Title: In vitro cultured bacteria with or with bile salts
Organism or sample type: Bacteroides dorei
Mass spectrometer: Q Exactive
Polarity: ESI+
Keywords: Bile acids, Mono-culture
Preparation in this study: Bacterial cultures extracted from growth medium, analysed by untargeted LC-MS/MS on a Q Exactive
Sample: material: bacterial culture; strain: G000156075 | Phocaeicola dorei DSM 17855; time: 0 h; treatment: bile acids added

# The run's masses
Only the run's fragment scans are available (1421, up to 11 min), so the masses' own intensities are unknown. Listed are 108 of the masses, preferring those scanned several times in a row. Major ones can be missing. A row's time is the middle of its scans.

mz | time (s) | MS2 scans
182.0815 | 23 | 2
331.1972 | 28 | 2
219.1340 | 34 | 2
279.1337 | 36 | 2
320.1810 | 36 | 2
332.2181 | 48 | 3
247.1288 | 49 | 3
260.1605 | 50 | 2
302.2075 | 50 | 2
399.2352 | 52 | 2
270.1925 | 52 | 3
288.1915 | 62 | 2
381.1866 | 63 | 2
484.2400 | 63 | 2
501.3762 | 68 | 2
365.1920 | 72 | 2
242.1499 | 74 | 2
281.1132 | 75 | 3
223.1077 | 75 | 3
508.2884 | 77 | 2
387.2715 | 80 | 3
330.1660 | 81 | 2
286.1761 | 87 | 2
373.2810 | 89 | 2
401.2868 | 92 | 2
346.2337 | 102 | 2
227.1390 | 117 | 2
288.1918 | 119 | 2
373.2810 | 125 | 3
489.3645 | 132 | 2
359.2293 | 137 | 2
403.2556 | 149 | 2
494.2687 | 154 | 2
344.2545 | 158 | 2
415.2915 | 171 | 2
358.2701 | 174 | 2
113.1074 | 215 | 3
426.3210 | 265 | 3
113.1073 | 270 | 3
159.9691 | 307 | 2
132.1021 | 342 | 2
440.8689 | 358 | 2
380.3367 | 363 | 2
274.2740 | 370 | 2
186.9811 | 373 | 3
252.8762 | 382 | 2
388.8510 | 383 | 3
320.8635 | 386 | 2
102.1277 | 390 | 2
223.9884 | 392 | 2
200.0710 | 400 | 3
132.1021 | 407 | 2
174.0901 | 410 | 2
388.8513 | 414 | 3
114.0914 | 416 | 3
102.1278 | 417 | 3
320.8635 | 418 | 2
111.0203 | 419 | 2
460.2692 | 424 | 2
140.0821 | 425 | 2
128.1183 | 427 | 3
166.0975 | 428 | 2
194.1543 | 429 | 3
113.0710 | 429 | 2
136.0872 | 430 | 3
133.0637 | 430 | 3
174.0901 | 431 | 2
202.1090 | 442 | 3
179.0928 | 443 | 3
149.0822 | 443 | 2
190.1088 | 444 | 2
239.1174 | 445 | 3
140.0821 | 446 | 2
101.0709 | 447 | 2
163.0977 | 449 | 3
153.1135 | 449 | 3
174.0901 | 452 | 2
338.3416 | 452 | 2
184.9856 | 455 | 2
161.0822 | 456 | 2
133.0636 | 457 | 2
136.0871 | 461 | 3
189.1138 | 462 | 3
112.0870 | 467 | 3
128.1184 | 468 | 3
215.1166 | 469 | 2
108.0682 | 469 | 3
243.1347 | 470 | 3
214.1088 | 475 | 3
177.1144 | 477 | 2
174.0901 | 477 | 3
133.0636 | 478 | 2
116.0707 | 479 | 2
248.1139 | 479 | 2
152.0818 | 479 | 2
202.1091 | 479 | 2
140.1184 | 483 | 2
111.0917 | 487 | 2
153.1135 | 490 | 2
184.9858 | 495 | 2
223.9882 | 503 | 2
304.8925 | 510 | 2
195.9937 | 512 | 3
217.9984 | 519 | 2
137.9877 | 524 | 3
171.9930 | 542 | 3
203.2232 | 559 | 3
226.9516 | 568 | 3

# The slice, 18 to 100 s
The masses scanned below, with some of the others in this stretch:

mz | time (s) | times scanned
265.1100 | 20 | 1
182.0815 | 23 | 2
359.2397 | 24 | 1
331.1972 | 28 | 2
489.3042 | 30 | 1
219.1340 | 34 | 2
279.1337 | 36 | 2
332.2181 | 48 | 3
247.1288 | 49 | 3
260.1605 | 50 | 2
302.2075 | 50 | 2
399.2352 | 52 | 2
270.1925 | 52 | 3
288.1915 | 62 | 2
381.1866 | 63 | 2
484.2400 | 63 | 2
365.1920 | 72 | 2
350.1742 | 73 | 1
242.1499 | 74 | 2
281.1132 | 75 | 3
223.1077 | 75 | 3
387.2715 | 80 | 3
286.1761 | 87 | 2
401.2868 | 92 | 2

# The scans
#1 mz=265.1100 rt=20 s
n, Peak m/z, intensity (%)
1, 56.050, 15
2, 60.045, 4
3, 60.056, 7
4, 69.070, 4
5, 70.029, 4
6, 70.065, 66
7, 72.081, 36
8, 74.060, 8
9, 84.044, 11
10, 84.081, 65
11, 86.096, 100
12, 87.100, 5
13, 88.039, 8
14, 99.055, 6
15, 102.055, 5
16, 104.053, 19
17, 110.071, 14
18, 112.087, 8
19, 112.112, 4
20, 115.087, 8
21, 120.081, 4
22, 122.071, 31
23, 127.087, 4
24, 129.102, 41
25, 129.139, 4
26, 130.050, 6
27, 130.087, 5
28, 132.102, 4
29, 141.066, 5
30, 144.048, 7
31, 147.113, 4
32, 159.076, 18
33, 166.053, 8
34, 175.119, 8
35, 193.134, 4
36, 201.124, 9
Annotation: Low-mass fragments fit 122.071 C6H8N3+, 112.087 C5H10N3+, 110.071 C5H8N3+, 99.055 C4H7N2O+, 86.096 C5H12N+, 84.081 C5H10N+, 84.044 C4H6NO+, 74.060 C3H8NO+, 72.081 C4H10N+, 70.065 C4H8N+, 56.050 C3H6N+. Often a marker: 86.096 (leucine or isoleucine immonium), 84.081 (lysine or pipecolate immonium), 70.065 (proline immonium); isomers are possible. Candidate ion formulas, none certain: C14H18ClN2O+ 0.45. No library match.

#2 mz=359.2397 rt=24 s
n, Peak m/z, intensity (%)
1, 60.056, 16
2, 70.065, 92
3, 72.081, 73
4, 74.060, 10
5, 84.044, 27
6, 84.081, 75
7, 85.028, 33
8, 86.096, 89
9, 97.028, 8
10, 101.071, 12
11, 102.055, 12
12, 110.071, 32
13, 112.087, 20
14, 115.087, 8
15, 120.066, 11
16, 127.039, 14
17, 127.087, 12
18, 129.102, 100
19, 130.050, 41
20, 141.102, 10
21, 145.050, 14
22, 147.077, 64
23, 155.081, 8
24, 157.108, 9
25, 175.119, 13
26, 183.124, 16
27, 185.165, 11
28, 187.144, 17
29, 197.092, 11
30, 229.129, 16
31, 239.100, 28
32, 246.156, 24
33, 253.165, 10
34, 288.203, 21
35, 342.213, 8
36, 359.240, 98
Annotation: Candidate ion formulas, none certain: C15H31N6O4+ 0.82. If right, neutral C15H30N6O4, [M+H]+. Under C15H31N6O4+: fragment formulas: 342.213 C15H28N5O4+, 288.203 C12H26N5O3+, 253.165 C12H21N4O2+, 246.156 C9H20N5O3+, 229.129 C9H17N4O3+, 197.092 C9H13N2O3+, 187.144 C9H19N2O2+, 185.165 C10H21N2O+, 183.124 C8H15N4O+, 175.119 C6H15N4O2+, 157.108 C6H13N4O+, 155.081 C7H11N2O2+, 147.077 C5H11N2O3+, 145.050 C6H9O4+, 141.102 C7H13N2O+, 130.050 C5H8NO3+, 129.102 C6H13N2O+, 127.087 C6H11N2O+, 127.039 C6H7O3+, 120.066 C4H10NO3+, 115.087 C5H11N2O+, 112.087 C5H10N3+, 110.071 C5H8N3+, 102.055 C4H8NO2+, 101.071 C4H9N2O+, 97.028 C5H5O2+, 86.096 C5H12N+, 85.028 C4H5O2+, 84.081 C5H10N+, 84.044 C4H6NO+, 74.060 C3H8NO+, 72.081 C4H10N+, 70.065 C4H8N+. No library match. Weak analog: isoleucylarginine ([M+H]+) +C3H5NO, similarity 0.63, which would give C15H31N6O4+.

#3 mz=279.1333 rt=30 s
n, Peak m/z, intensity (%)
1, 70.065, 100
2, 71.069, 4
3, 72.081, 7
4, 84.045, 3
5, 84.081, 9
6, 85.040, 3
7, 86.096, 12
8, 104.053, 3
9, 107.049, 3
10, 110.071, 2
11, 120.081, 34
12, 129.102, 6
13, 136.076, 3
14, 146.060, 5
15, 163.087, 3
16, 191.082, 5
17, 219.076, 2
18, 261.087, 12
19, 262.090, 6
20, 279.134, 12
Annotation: [M+H]+ of C14H18N2O4; a weak lead is prolyltyrosine, O=C(O)C(Cc1ccc(O)cc1)NC(=O)C1CCCN1 or something close to it.
Peak formulas, by exact mass: 70.065 C4H8N+ | 72.081 C4H10N+ | 84.081 C5H10N+ | 86.096 C5H12N+ | 120.081 C8H10N+ | 129.102 C6H13N2O+ | 146.060 C9H8NO+ | 191.082 C10H11N2O2+ | 279.134 C14H19N2O4+ (precursor)

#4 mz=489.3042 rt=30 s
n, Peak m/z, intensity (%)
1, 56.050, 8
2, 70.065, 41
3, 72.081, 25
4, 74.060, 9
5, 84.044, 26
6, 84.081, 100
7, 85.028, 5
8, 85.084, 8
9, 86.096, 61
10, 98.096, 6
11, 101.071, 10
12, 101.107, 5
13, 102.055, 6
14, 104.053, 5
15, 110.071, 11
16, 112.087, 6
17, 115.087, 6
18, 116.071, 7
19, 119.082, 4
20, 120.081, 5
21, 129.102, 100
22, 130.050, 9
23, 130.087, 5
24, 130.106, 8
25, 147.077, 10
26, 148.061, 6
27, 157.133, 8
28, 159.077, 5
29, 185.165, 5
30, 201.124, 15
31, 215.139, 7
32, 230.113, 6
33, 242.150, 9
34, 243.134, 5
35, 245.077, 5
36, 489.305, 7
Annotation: Tentative composition C21H41N6O7+.
Peak formulas, by exact mass: 56.050 C3H6N+ | 70.065 C4H8N+ | 72.081 C4H10N+ | 74.060 C3H8NO+ | 84.044 C4H6NO+ | 84.081 C5H10N+ | 85.028 C4H5O2+ | 86.096 C5H12N+ | 98.096 C6H12N+ | 101.071 C4H9N2O+ | 101.107 C5H13N2+ | 102.055 C4H8NO2+ | 110.071 C5H8N3+ | 112.087 C5H10N3+ | 115.087 C5H11N2O+ | 116.071 C5H10NO2+ | 119.082 C4H11N2O2+ | 120.081 C8H10N+ | 129.102 C6H13N2O+ | 130.050 C5H8NO3+ | 130.087 C6H12NO2+ | 147.077 C5H11N2O3+ | 148.061 C5H10NO4+ | 157.133 C8H17N2O+ | 159.077 C6H11N2O3+ | 185.165 C10H21N2O+ | 201.124 C9H17N2O3+ | 215.139 C10H19N2O3+ | 230.113 C9H16N3O4+ | 242.150 C11H20N3O3+ | 243.134 C11H19N2O4+ | 245.077 C9H13N2O6+ | 489.305 C21H41N6O7+ (precursor)

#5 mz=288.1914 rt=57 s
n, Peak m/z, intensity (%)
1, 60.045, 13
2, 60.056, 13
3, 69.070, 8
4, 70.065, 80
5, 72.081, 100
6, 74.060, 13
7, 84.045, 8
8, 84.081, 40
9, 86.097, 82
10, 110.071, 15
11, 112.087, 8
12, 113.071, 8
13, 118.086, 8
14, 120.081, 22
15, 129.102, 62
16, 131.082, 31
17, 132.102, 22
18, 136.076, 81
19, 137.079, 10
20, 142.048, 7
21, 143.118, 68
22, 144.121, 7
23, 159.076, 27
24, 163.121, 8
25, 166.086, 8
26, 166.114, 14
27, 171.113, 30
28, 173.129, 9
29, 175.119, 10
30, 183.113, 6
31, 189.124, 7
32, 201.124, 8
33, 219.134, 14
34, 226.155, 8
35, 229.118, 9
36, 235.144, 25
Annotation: Ion C13H26N3O4+, likely [M+H]+ of C13H25N3O4; structure open.
Peak formulas, by exact mass: 60.045 C2H6NO+ | 69.070 C5H9+ | 70.065 C4H8N+ | 72.081 C4H10N+ | 74.060 C3H8NO+ | 84.045 C4H6NO+ | 84.081 C5H10N+ | 86.097 C5H12N+ | 110.071 C5H8N3+ | 112.087 C5H10N3+ | 113.071 C5H9N2O+ | 118.086 C5H12NO2+ | 120.081 C8H10N+ | 129.102 C6H13N2O+ | 131.082 C5H11N2O2+ | 132.102 C6H14NO2+ | 136.076 C8H10NO+ | 143.118 C7H15N2O+ | 159.076 C6H11N2O3+ | 171.113 C8H15N2O2+ | 173.129 C8H17N2O2+ | 183.113 C9H15N2O2+ | 189.124 C8H17N2O3+ | 201.124 C9H17N2O3+ | 219.134 C9H19N2O4+ | 226.155 C11H20N3O2+ | 229.118 C10H17N2O4+ | 235.144 C13H19N2O2+

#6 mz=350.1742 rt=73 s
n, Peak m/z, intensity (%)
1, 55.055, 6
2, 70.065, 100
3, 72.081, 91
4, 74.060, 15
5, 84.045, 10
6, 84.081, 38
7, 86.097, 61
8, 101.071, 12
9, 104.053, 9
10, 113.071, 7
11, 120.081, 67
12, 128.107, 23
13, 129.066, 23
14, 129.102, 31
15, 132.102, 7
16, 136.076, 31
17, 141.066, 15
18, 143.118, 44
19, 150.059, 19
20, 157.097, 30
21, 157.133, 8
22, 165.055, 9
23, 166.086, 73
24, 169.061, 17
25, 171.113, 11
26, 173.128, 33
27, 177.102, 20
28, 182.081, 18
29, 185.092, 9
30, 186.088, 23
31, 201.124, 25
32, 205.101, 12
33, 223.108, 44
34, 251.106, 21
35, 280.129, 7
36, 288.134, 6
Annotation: Ion C14H28N3O5S+, likely [M+H]+ of C14H27N3O5S; structure open.
Candidates for C14H27N3O5S [M+H]+, with the chance of each: Val-Thr-Met, CSCCC(NC(=O)C(NC(=O)C(N)C(C)C)C(C)O)C(=O)O: 0.17 | other: 0.83
Peak formulas, by exact mass: 55.055 C4H7+ | 70.065 C4H8N+ | 72.081 C4H10N+ | 74.060 C3H8NO+ | 84.045 C4H6NO+ | 84.081 C5H10N+ | 86.097 C5H12N+ | 101.071 C4H9N2O+ | 104.053 C4H10NS+ | 113.071 C5H9N2O+ | 120.081 C8H10N+ | 128.107 C7H14NO+ | 129.066 C5H9N2O2+ | 129.102 C6H13N2O+ | 132.102 C6H14NO2+ | 136.076 C8H10NO+ | 141.066 C6H9N2O2+ | 143.118 C7H15N2O+ | 150.059 C5H12NO2S+ | 157.097 C7H13N2O2+ | 157.133 C8H17N2O+ | 165.055 C9H9O3+ | 166.086 C9H12NO2+ | 169.061 C7H9N2O3+ | 171.113 C8H15N2O2+ | 173.128 C8H17N2O2+ | 177.102 C10H13N2O+ | 182.081 C9H12NO3+ | 185.092 C8H13N2O3+ | 186.088 C7H12N3O3+ | 201.124 C9H17N2O3+ | 205.101 C8H17N2O2S+ | 223.108 C11H15N2O3+ | 251.106 C9H19N2O4S+

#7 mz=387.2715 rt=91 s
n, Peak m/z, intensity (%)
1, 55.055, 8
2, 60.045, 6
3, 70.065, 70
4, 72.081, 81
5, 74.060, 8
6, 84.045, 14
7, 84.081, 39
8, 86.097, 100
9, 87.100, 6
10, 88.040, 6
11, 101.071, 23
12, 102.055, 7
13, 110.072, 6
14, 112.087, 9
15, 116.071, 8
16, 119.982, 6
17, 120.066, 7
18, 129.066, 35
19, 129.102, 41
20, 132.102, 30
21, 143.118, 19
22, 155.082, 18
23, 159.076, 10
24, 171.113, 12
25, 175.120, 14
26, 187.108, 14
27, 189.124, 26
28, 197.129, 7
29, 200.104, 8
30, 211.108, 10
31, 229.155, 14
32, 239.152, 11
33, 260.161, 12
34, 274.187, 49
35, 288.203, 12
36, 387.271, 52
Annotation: Ion C17H35N6O4+, likely [M+H]+ of C17H34N6O4; structure open. Class: Polypeptides.
Peak formulas, by exact mass: 55.055 C4H7+ | 60.045 C2H6NO+ | 70.065 C4H8N+ | 72.081 C4H10N+ | 74.060 C3H8NO+ | 84.045 C4H6NO+ | 84.081 C5H10N+ | 86.097 C5H12N+ | 88.040 C3H6NO2+ | 101.071 C4H9N2O+ | 102.055 C4H8NO2+ | 110.072 C5H8N3+ | 112.087 C5H10N3+ | 116.071 C5H10NO2+ | 120.066 C4H10NO3+ | 129.066 C5H9N2O2+ | 129.102 C6H13N2O+ | 132.102 C6H14NO2+ | 143.118 C7H15N2O+ | 155.082 C7H11N2O2+ | 159.076 C6H11N2O3+ | 171.113 C8H15N2O2+ | 175.120 C6H15N4O2+ | 187.108 C8H15N2O3+ | 189.124 C8H17N2O3+ | 197.129 C10H17N2O2+ | 200.104 C8H14N3O3+ | 211.108 C10H15N2O3+ | 229.155 C11H21N2O3+ | 239.152 C13H21NO3+• | 260.161 C11H22N3O4+ | 274.187 C11H24N5O3+ | 288.203 C12H26N5O3+ | 387.271 C17H35N6O4+ (precursor)

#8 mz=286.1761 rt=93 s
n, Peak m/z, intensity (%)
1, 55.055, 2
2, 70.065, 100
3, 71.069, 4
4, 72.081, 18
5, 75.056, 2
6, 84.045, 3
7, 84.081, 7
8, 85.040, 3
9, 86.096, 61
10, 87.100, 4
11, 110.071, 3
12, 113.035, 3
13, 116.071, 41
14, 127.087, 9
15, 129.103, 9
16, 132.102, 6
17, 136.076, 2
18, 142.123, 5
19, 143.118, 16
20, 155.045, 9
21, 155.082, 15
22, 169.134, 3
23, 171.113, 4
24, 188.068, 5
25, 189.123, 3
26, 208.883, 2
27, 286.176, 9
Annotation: Ion C13H24N3O4+, likely [M+H]+ of C13H23N3O4; structure open.
Candidates for C13H23N3O4 [M+H]+, with the chance of each: Gly-Pro-Ile, CCC(C)C(NC(=O)C1CCCN1C(=O)CN)C(=O)O: 0.15 | Gly-Pro-Leu, CC(C)CC(NC(=O)C1CCCN1C(=O)CN)C(=O)O: 0.10 | other: 0.75
Peak formulas, by exact mass: 70.065 C4H8N+ | 72.081 C4H10N+ | 84.081 C5H10N+ | 86.096 C5H12N+ | 116.071 C5H10NO2+ | 127.087 C6H11N2O+ | 129.103 C6H13N2O+ | 132.102 C6H14NO2+ | 142.123 C8H16NO+ | 143.118 C7H15N2O+ | 155.045 C6H7N2O3+ | 155.082 C7H11N2O2+ | 286.176 C13H24N3O4+ (precursor)

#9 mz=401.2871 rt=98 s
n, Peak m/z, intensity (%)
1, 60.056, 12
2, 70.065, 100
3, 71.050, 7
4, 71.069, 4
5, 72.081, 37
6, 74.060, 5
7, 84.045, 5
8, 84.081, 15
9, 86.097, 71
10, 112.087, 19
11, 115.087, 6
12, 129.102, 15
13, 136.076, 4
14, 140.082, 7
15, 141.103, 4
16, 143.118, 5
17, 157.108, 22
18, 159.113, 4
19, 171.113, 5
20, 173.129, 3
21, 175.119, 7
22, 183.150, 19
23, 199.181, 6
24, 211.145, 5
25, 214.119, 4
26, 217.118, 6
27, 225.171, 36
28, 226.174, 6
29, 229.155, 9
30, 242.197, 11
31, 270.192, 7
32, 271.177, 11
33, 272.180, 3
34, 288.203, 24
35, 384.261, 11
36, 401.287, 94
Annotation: Ion C18H37N6O4+, likely [M+H]+ of C18H36N6O4; structure open. Class: Polypeptides.
Candidates for C18H36N6O4 [M+H]+, with the chance of each: Arg-Ile-Ile, CCC(C)C(NC(=O)C(NC(=O)C(N)CCCN=C(N)N)C(C)CC)C(=O)O: 0.08 | Arg-Ile-Leu, CCC(C)C(NC(=O)C(N)CCCN=C(N)N)C(=O)NC(CC(C)C)C(=O)O: 0.04 | Arg-Leu-Ile, CCC(C)C(NC(=O)C(CC(C)C)NC(=O)C(N)CCCN=C(N)N)C(=O)O: 0.04 | other: 0.84
Peak formulas, by exact mass: 70.065 C4H8N+ | 71.050 C4H7O+ | 72.081 C4H10N+ | 74.060 C3H8NO+ | 84.045 C4H6NO+ | 84.081 C5H10N+ | 86.097 C5H12N+ | 112.087 C5H10N3+ | 115.087 C5H11N2O+ | 129.102 C6H13N2O+ | 136.076 C8H10NO+ | 140.082 C6H10N3O+ | 143.118 C7H15N2O+ | 157.108 C6H13N4O+ | 171.113 C8H15N2O2+ | 175.119 C6H15N4O2+ | 183.150 C10H19N2O+ | 199.181 C11H23N2O+ | 211.145 C11H19N2O2+ | 217.118 C9H17N2O4+ | 225.171 C11H21N4O+ | 229.155 C11H21N2O3+ | 242.197 C11H24N5O+ | 270.192 C12H24N5O2+ | 271.177 C12H23N4O3+ | 288.203 C12H26N5O3+ | 384.261 C18H34N5O4+ | 401.287 C18H37N6O4+ (precursor)

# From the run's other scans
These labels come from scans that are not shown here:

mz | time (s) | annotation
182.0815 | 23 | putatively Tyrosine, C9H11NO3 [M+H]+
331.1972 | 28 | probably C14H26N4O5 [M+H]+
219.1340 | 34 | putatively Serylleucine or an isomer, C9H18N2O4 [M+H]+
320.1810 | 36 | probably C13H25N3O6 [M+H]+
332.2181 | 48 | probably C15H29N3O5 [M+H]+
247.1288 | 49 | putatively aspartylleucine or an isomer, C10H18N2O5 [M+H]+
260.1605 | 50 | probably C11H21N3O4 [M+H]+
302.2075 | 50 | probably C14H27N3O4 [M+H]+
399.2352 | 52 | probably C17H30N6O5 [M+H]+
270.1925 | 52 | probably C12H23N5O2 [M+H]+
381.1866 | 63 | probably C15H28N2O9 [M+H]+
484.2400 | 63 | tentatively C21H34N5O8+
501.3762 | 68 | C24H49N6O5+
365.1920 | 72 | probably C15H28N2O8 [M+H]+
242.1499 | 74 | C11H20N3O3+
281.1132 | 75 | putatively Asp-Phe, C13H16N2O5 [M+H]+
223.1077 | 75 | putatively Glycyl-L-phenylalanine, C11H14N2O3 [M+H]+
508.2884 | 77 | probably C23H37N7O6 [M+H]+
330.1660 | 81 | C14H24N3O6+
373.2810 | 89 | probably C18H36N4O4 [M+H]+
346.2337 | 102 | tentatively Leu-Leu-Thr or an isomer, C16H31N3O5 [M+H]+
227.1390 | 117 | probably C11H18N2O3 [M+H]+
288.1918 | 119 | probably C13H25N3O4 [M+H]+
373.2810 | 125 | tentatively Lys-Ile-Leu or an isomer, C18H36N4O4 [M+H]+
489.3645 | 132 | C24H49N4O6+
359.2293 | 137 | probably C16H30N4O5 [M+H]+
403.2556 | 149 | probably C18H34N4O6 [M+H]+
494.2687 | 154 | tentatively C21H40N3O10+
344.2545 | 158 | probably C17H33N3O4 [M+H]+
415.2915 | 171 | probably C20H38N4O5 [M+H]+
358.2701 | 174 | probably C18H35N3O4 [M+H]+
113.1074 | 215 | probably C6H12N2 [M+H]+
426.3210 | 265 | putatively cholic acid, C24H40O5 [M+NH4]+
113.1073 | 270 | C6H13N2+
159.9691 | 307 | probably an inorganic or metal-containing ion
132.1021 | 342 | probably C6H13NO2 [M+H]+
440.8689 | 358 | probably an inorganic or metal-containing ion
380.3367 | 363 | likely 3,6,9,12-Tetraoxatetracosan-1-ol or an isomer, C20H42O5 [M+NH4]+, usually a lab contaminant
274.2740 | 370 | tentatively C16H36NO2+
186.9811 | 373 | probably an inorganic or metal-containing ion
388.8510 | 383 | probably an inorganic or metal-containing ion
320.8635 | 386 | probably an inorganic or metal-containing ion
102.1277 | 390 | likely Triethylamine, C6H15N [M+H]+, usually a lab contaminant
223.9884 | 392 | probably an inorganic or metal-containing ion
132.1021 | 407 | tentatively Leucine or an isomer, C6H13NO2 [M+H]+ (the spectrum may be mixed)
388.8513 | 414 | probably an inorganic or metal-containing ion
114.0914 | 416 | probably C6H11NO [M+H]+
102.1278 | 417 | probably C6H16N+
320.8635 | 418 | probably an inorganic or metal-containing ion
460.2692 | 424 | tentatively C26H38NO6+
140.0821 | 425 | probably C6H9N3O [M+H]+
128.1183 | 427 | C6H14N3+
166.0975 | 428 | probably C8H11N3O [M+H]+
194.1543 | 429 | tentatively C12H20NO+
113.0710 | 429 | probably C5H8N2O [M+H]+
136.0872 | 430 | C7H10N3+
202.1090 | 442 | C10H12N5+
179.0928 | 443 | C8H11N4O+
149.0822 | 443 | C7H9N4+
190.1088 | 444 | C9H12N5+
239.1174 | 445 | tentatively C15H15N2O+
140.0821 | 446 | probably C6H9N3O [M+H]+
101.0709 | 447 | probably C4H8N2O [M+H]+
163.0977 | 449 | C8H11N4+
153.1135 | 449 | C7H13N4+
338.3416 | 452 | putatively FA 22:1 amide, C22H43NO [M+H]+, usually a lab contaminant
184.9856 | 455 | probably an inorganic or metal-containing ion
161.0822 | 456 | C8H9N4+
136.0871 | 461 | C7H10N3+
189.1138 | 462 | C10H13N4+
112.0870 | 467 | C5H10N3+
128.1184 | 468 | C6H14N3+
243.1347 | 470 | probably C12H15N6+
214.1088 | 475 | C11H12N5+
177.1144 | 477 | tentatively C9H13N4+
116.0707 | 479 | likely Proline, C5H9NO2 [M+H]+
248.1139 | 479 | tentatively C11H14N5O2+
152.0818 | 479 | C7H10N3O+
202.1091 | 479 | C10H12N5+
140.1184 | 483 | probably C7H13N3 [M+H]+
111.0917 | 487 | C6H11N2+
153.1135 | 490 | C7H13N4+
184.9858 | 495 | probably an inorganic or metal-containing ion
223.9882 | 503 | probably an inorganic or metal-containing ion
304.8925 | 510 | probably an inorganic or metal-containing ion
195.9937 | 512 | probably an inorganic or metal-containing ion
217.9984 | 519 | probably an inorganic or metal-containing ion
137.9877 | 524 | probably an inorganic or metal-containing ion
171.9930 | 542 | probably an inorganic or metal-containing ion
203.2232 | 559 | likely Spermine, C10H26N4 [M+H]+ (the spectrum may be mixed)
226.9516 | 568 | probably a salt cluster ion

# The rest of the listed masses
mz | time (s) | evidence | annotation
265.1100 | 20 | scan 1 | unassigned
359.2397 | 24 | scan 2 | unassigned
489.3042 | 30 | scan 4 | tentatively C21H41N6O7+
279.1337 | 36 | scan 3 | tentatively prolyltyrosine or an isomer, C14H18N2O4 [M+H]+
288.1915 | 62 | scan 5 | probably C13H25N3O4 [M+H]+
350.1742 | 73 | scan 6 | probably C14H27N3O5S [M+H]+
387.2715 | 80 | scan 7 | probably C17H34N6O4 [M+H]+
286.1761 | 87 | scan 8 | probably C13H23N3O4 [M+H]+
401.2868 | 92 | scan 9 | probably C18H36N6O4 [M+H]+
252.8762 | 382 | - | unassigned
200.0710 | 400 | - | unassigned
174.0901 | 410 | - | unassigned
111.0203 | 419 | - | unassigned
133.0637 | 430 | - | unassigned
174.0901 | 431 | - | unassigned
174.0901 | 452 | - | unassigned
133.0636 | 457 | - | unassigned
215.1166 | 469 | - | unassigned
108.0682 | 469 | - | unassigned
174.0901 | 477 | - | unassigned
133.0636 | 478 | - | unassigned